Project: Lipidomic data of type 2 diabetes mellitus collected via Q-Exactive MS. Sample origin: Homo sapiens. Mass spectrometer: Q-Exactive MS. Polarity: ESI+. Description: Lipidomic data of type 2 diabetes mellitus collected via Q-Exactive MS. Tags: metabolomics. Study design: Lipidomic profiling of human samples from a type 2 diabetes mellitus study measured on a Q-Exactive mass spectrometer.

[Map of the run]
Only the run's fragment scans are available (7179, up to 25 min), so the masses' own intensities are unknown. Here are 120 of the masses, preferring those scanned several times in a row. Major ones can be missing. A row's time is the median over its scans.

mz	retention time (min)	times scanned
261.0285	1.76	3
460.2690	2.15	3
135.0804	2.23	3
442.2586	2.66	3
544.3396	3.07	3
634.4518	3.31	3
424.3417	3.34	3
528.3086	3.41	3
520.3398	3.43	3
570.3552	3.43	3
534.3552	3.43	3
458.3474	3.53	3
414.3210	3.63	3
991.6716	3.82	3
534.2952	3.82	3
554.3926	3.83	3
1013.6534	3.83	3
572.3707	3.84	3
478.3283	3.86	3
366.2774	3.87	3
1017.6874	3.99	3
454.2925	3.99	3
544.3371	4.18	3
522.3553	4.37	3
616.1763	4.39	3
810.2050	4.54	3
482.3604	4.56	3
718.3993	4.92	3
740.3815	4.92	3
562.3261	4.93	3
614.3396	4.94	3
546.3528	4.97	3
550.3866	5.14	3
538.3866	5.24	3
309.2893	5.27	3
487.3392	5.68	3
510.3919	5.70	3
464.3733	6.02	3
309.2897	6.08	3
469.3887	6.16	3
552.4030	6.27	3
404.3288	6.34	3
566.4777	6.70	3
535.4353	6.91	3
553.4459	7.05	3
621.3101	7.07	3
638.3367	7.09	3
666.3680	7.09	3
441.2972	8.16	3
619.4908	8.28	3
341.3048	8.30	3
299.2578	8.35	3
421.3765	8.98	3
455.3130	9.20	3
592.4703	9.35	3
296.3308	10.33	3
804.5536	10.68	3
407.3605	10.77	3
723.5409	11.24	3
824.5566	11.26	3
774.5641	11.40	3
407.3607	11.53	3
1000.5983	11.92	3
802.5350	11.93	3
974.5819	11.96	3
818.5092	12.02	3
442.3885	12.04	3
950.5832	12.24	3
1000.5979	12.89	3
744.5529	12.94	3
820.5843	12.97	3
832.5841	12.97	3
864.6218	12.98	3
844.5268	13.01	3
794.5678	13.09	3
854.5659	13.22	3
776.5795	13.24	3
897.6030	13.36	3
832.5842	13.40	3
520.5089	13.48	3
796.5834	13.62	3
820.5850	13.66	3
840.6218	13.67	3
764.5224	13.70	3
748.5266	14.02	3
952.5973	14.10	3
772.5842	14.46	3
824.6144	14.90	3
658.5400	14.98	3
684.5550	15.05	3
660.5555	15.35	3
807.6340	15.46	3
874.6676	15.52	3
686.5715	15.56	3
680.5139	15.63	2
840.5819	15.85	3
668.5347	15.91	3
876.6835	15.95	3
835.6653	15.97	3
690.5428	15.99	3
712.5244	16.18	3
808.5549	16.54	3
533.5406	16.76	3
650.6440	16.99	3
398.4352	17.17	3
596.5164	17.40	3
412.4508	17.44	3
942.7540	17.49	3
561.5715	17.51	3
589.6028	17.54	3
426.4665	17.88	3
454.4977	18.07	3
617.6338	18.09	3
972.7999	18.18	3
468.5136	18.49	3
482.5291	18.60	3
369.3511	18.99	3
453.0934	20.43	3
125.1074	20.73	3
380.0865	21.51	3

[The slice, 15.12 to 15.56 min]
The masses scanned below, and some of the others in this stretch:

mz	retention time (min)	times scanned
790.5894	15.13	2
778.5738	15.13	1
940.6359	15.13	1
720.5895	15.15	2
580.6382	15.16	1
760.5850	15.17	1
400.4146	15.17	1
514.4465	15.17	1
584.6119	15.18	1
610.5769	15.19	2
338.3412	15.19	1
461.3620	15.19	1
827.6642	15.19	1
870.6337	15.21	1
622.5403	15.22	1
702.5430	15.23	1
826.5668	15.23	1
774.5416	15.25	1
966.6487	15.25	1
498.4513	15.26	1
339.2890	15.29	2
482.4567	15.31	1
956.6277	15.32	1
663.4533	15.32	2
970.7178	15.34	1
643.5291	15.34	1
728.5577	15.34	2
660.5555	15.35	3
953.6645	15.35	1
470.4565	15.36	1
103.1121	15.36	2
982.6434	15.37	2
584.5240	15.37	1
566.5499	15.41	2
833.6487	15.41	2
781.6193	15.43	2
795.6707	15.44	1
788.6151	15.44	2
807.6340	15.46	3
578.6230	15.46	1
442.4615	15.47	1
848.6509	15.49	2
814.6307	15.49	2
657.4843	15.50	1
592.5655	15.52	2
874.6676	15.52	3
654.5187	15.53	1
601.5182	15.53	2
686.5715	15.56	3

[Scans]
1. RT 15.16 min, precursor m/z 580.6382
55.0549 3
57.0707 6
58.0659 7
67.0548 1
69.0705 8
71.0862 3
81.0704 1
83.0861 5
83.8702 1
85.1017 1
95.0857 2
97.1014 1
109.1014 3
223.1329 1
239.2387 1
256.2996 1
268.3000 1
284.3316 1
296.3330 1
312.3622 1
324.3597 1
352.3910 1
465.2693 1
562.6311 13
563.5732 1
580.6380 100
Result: Likely formula C39H81NO ([M+H]+, ion C39H82NO+).
Peaks:
  580.6380 precursor
  562.6311 C39H80N+
  312.3622 C21H46N+
  284.3316 C19H42N+
  268.3000 C18H38N+
  256.2996 C17H38N+
  109.1014 C8H13+
  97.1014 C7H13+
  95.0857 C7H11+
  85.1017 C6H13+
  83.0861 C6H11+
  81.0704 C6H9+
  71.0862 C5H11+
  69.0705 C5H9+
  67.0548 C5H7+
  58.0659 C3H8N+
  57.0707 C4H9+
  55.0549 C4H7+

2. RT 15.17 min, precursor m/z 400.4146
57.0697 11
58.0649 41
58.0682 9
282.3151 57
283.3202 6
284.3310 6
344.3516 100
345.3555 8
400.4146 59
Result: Likely formula C25H54NO2 ([M]+, ion C25H54NO2+).

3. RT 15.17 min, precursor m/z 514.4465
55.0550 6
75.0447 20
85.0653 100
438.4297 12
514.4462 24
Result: Best ion formula, uncertain: C30H60NO5+.
Peaks:
  514.4462 precursor
  85.0653 C5H9O+
  75.0447 C3H7O2+
  55.0550 C4H7+

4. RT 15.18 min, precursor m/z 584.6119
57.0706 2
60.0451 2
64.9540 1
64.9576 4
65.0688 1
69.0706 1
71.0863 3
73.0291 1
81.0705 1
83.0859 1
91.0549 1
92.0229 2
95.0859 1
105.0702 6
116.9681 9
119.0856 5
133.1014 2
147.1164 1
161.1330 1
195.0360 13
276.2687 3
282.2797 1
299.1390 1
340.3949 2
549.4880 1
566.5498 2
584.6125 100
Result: Low-mass fragments fit 161.1330 C12H17+, 133.1014 C10H13+, 119.0856 C9H11+, 105.0702 C8H9+, 95.0859 C7H11+, 83.0859 C6H11+, 73.0291 C3H5O2+, 71.0863 C5H11+, 60.0451 C2H6NO+.

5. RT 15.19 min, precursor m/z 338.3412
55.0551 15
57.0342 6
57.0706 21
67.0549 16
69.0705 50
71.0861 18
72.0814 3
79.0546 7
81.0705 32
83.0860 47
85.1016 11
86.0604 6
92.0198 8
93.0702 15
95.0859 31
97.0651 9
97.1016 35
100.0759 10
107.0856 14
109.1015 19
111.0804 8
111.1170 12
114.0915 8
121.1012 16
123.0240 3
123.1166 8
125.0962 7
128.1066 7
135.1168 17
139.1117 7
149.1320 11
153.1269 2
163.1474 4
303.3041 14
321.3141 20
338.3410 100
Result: A weak lead: FA 22:1 amide, C22H43NO, [M+H]+.
Peaks:
  338.3410 precursor
  149.1320 C11H17+
  139.1117 C9H15O+
  135.1168 C10H15+
  128.1066 C7H14NO+
  125.0962 C8H13O+
  123.1166 C9H15+
  121.1012 C9H13+
  114.0915 C6H12NO+
  111.1170 C8H15+
  111.0804 C7H11O+
  109.1015 C8H13+
  107.0856 C8H11+
  100.0759 C5H10NO+
  97.1016 C7H13+
  97.0651 C6H9O+
  95.0859 C7H11+
  93.0702 C7H9+
  86.0604 C4H8NO+
  85.1016 C6H13+
  83.0860 C6H11+
  81.0705 C6H9+
  79.0546 C6H7+
  72.0814 C4H10N+
  71.0861 C5H11+
  69.0705 C5H9+
  67.0549 C5H7+
  57.0706 C4H9+
  57.0342 C3H5O+
  55.0551 C4H7+

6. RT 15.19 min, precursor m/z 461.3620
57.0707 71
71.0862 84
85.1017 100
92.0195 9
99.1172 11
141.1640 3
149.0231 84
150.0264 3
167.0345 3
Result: Tentatively CC(C)CCCCCCCCOC(=O)c1ccccc1C(=O)OCCCCCCCC(C)C or a related isomer (C29H48O4, [M+H]+). Class: Benzene and substituted derivatives.
Structure candidates for C29H48O4 [M+H]+, most likely first:
  CC(C)CCCCCCCCOC(=O)c1ccccc1C(=O)OCCCCCCCC(C)C 0.16
  1-O-decyl 2-O-undecyl benzene-1,2-dicarboxylate, CCCCCCCCCCCOC(=O)c1ccccc1C(=O)OCCCCCCCCCC 0.08
  CC(C)CCCCCCCCCCOC(=O)c1ccccc1C(=O)OCCCCCC(C)C 0.05
  1-O-decyl 2-O-(9-methyldecyl) benzene-1,2-dicarboxylate, CCCCCCCCCCOC(=O)c1ccccc1C(=O)OCCCCCCCCC(C)C 0.04
  2-O-(8-methylnonyl) 1-O-undecyl benzene-1,2-dicarboxylate, CCCCCCCCCCCOC(=O)c1ccccc1C(=O)OCCCCCCCC(C)C 0.03
  none of these 0.64
Peaks:
  149.0231 C8H5O3+
  99.1172 C7H15+
  85.1017 C6H13+
  71.0862 C5H11+
  57.0707 C4H9+

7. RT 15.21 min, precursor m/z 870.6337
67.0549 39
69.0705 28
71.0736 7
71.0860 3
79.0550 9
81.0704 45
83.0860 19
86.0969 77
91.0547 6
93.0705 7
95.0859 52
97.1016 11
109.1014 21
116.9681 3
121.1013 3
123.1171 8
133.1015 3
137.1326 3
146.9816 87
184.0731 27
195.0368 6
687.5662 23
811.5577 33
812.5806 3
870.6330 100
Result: Likely the lipid PC O-42:6 (C50H90NO7P, [M+Na]+). This ion alone may not settle the call.
Peaks:
  870.6330 precursor
  146.9816 C2H5NaO4P+
  123.1171 C9H15+
  109.1014 C8H13+
  97.1016 C7H13+
  95.0859 C7H11+
  93.0705 C7H9+
  91.0547 C7H7+
  86.0969 C5H12N+
  83.0860 C6H11+
  81.0704 C6H9+
  79.0550 C6H7+
  69.0705 C5H9+
  67.0549 C5H7+

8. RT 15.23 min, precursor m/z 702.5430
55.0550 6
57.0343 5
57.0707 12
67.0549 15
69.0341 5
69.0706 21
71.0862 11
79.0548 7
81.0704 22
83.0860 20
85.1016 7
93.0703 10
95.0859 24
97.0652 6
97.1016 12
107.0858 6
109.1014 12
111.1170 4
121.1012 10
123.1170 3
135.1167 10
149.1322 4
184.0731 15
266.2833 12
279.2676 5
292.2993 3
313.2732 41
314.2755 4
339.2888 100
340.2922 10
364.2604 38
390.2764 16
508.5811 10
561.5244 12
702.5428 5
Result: Ion formula C39H77NO7P+; adduct and structure open.

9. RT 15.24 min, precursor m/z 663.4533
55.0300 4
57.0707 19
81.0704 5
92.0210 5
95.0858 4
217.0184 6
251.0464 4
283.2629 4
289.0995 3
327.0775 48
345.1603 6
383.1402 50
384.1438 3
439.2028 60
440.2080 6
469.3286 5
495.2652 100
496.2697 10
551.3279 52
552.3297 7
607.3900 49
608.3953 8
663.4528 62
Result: [M+H]+ of C42H63O4P, probably Tris(2,4-di-tert-butylphenyl)phosphate, CC(C)(C)c1ccc(OP(=O)(Oc2ccc(C(C)(C)C)cc2C(C)(C)C)Oc2ccc(C(C)(C)C)cc2C(C)(C)C)c(C(C)(C)C)c1.

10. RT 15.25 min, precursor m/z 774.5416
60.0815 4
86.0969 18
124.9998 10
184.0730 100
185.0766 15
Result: Best ion formula, uncertain: C43H78NNaO7P+. Class: Glycerophospholipids. This ion alone may not settle the call.
Peaks:
  86.0969 C5H12N+
  60.0815 C3H10N+

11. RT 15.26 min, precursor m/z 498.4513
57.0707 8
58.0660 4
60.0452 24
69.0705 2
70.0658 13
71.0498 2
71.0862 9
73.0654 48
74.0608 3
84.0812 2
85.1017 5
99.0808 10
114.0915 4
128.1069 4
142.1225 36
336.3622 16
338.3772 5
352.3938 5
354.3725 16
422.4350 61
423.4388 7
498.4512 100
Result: Ion formula C30H60NO4+; adduct and structure open.
Peaks:
  498.4512 precursor
  352.3938 C24H50N+
  142.1225 C8H16NO+
  128.1069 C7H14NO+
  114.0915 C6H12NO+
  99.0808 C6H11O+
  85.1017 C6H13+
  74.0608 C3H8NO+
  73.0654 C4H9O+
  71.0862 C5H11+
  70.0658 C4H8N+
  60.0452 C2H6NO+
  58.0660 C3H8N+
  57.0707 C4H9+

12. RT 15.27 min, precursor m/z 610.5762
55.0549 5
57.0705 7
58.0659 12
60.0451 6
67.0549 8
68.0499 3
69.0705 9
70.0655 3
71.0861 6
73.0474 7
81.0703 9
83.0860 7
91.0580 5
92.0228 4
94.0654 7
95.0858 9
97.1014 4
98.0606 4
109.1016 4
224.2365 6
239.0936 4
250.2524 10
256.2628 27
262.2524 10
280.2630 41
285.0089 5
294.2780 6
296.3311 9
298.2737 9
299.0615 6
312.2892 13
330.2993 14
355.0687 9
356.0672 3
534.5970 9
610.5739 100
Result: Low-mass fragments fit 109.1016 C8H13+, 98.0606 C5H8NO+, 97.1014 C7H13+, 95.0858 C7H11+, 94.0654 C6H8N+, 83.0860 C6H11+, 81.0703 C6H9+, 71.0861 C5H11+, 70.0655 C4H8N+, 69.0705 C5H9+, 68.0499 C4H6N+, 67.0549 C5H7+, 57.0705 C4H9+, 55.0549 C4H7+.

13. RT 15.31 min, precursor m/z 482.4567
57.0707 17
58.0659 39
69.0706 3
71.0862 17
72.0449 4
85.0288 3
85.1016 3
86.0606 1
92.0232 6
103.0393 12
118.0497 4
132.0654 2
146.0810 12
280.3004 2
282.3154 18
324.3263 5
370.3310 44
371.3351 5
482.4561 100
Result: Low-mass fragments fit 118.0497 C4H8NO3+, 103.0393 C4H7O3+, 85.1016 C6H13+, 85.0288 C4H5O2+, 72.0449 C3H6NO+, 71.0862 C5H11+, 69.0706 C5H9+.

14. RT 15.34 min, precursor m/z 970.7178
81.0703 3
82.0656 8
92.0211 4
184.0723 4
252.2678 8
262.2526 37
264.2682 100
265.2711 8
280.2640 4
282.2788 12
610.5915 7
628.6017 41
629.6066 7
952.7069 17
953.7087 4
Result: Ion formula C54H100NO13+; adduct and structure open.

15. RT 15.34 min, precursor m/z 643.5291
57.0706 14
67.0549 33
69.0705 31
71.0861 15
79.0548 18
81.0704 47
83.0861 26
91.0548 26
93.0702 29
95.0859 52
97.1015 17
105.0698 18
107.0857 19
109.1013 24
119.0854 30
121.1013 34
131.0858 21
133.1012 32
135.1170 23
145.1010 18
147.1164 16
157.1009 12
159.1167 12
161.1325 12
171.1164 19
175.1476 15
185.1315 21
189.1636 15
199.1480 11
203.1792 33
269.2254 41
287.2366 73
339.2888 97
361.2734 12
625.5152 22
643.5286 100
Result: Best ion formula, uncertain: C41H71O5+. Class: Glycerolipids.
Peaks:
  643.5286 precursor
  203.1792 C15H23+
  199.1480 C15H19+
  189.1636 C14H21+
  171.1164 C13H15+
  161.1325 C12H17+
  159.1167 C12H15+
  157.1009 C12H13+
  147.1164 C11H15+
  145.1010 C11H13+
  135.1170 C10H15+
  133.1012 C10H13+
  131.0858 C10H11+
  121.1013 C9H13+
  119.0854 C9H11+
  109.1013 C8H13+
  107.0857 C8H11+
  105.0698 C8H9+
  97.1015 C7H13+
  95.0859 C7H11+
  93.0702 C7H9+
  91.0548 C7H7+
  83.0861 C6H11+
  81.0704 C6H9+
  79.0548 C6H7+
  71.0861 C5H11+
  69.0705 C5H9+
  67.0549 C5H7+
  57.0706 C4H9+

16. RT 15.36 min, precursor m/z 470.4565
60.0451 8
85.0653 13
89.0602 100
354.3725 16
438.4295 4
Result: Best ion formula, uncertain: C29H60NO3+.
Peaks:
  85.0653 C5H9O+
  60.0451 C2H6NO+

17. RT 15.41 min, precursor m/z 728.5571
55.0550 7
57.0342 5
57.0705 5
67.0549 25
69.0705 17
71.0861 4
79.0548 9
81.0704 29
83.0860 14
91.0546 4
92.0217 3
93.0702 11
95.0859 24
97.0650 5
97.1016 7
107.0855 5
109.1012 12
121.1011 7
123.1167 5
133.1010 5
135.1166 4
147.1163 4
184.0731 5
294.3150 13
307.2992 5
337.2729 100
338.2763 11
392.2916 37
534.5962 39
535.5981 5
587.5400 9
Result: Ion formula C41H79NO7P+; adduct and structure open.

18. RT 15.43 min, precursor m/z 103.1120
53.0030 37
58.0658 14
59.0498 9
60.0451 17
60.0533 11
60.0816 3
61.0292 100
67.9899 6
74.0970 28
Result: Low-mass fragments fit 74.0970 C4H12N+, 59.0498 C3H7O+, 58.0658 C3H8N+.

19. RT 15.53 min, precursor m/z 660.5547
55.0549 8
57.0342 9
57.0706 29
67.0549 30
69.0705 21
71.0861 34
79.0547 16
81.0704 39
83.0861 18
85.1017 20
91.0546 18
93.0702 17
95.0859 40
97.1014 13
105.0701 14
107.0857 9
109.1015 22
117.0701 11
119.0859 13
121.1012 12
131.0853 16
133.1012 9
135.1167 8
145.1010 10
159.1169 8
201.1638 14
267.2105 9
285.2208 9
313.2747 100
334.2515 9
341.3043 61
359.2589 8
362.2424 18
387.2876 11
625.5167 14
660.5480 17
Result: [M+NH4]+ of DG 38:5, C41H70O5 (rule-based lipid annotation). Only the total of carbons and double bonds is known.
Peaks:
  359.2589 C23H35O3+
  313.2747 C19H37O3+
  267.2105 C20H27+
  201.1638 C15H21+
  159.1169 C12H15+
  145.1010 C11H13+
  135.1167 C10H15+
  133.1012 C10H13+
  131.0853 C10H11+
  121.1012 C9H13+
  119.0859 C9H11+
  117.0701 C9H9+
  109.1015 C8H13+
  107.0857 C8H11+
  105.0701 C8H9+
  97.1014 C7H13+
  95.0859 C7H11+
  93.0702 C7H9+
  91.0546 C7H7+
  85.1017 C6H13+
  83.0861 C6H11+
  81.0704 C6H9+
  79.0547 C6H7+
  71.0861 C5H11+
  69.0705 C5H9+
  67.0549 C5H7+
  57.0706 C4H9+
  57.0342 C3H5O+
  55.0549 C4H7+

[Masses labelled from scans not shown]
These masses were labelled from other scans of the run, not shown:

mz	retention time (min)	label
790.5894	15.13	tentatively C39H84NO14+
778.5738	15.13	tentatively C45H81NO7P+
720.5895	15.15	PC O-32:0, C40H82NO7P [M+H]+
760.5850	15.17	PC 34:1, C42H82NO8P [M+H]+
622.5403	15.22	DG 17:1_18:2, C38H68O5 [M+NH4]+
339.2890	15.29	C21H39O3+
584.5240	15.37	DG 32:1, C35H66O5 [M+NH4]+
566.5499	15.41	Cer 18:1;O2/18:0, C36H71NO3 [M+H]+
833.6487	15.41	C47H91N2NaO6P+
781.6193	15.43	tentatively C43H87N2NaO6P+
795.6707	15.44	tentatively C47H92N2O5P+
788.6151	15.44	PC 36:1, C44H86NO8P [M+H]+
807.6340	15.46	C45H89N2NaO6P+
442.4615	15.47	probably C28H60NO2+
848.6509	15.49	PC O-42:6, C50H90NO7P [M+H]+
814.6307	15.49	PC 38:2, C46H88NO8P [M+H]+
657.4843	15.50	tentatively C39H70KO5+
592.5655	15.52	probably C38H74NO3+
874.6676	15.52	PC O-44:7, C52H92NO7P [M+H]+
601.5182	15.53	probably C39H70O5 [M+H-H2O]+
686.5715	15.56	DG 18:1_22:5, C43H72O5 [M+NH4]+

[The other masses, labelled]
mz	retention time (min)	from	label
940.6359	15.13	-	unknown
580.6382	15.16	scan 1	probably C39H81NO [M+H]+
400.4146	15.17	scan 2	probably C25H54NO2 [M]+
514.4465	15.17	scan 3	tentatively C30H60NO5+
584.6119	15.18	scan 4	unknown
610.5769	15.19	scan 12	unknown
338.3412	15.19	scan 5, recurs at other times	tentatively FA 22:1 amide, C22H43NO [M+H]+, usually a lab contaminant (perhaps background, or a peak's tail)
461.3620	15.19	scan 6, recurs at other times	tentatively CC(C)CCCCCCCCOC(=O)c1ccccc1C(=O)OCCCCCCCC(C)C or an isomer, C29H48O4 [M+H]+, usually a lab contaminant (perhaps background, or a peak's tail)
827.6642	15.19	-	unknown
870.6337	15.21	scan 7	likely PC O-42:6, C50H90NO7P [M+Na]+
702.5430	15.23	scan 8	probably C39H77NO7P+
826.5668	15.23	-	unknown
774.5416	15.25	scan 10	tentatively C43H78NNaO7P+
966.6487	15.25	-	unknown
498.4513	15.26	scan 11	C30H60NO4+
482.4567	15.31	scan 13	unknown
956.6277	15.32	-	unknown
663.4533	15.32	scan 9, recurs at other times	likely Tris(2,4-di-tert-butylphenyl)phosphate, C42H63O4P [M+H]+, usually a lab contaminant (perhaps background, or a peak's tail)
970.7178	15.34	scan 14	probably C54H100NO13+
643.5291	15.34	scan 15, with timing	probably [M+H]+ of the molecule that gives 660.5555 (DG 38:5)
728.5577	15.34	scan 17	probably C41H79NO7P+
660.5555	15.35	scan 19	DG 38:5, C41H70O5 [M+NH4]+
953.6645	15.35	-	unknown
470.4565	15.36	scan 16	tentatively C29H60NO3+
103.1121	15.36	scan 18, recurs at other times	unknown (perhaps background, or a peak's tail)
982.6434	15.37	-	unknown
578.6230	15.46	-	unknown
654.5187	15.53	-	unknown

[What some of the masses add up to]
- At 15.35 min, 2 masses probably come from one molecule, DG 38:5 (C41H70O5): 660.5555 [M+NH4]+ and 643.5291 [M+H]+.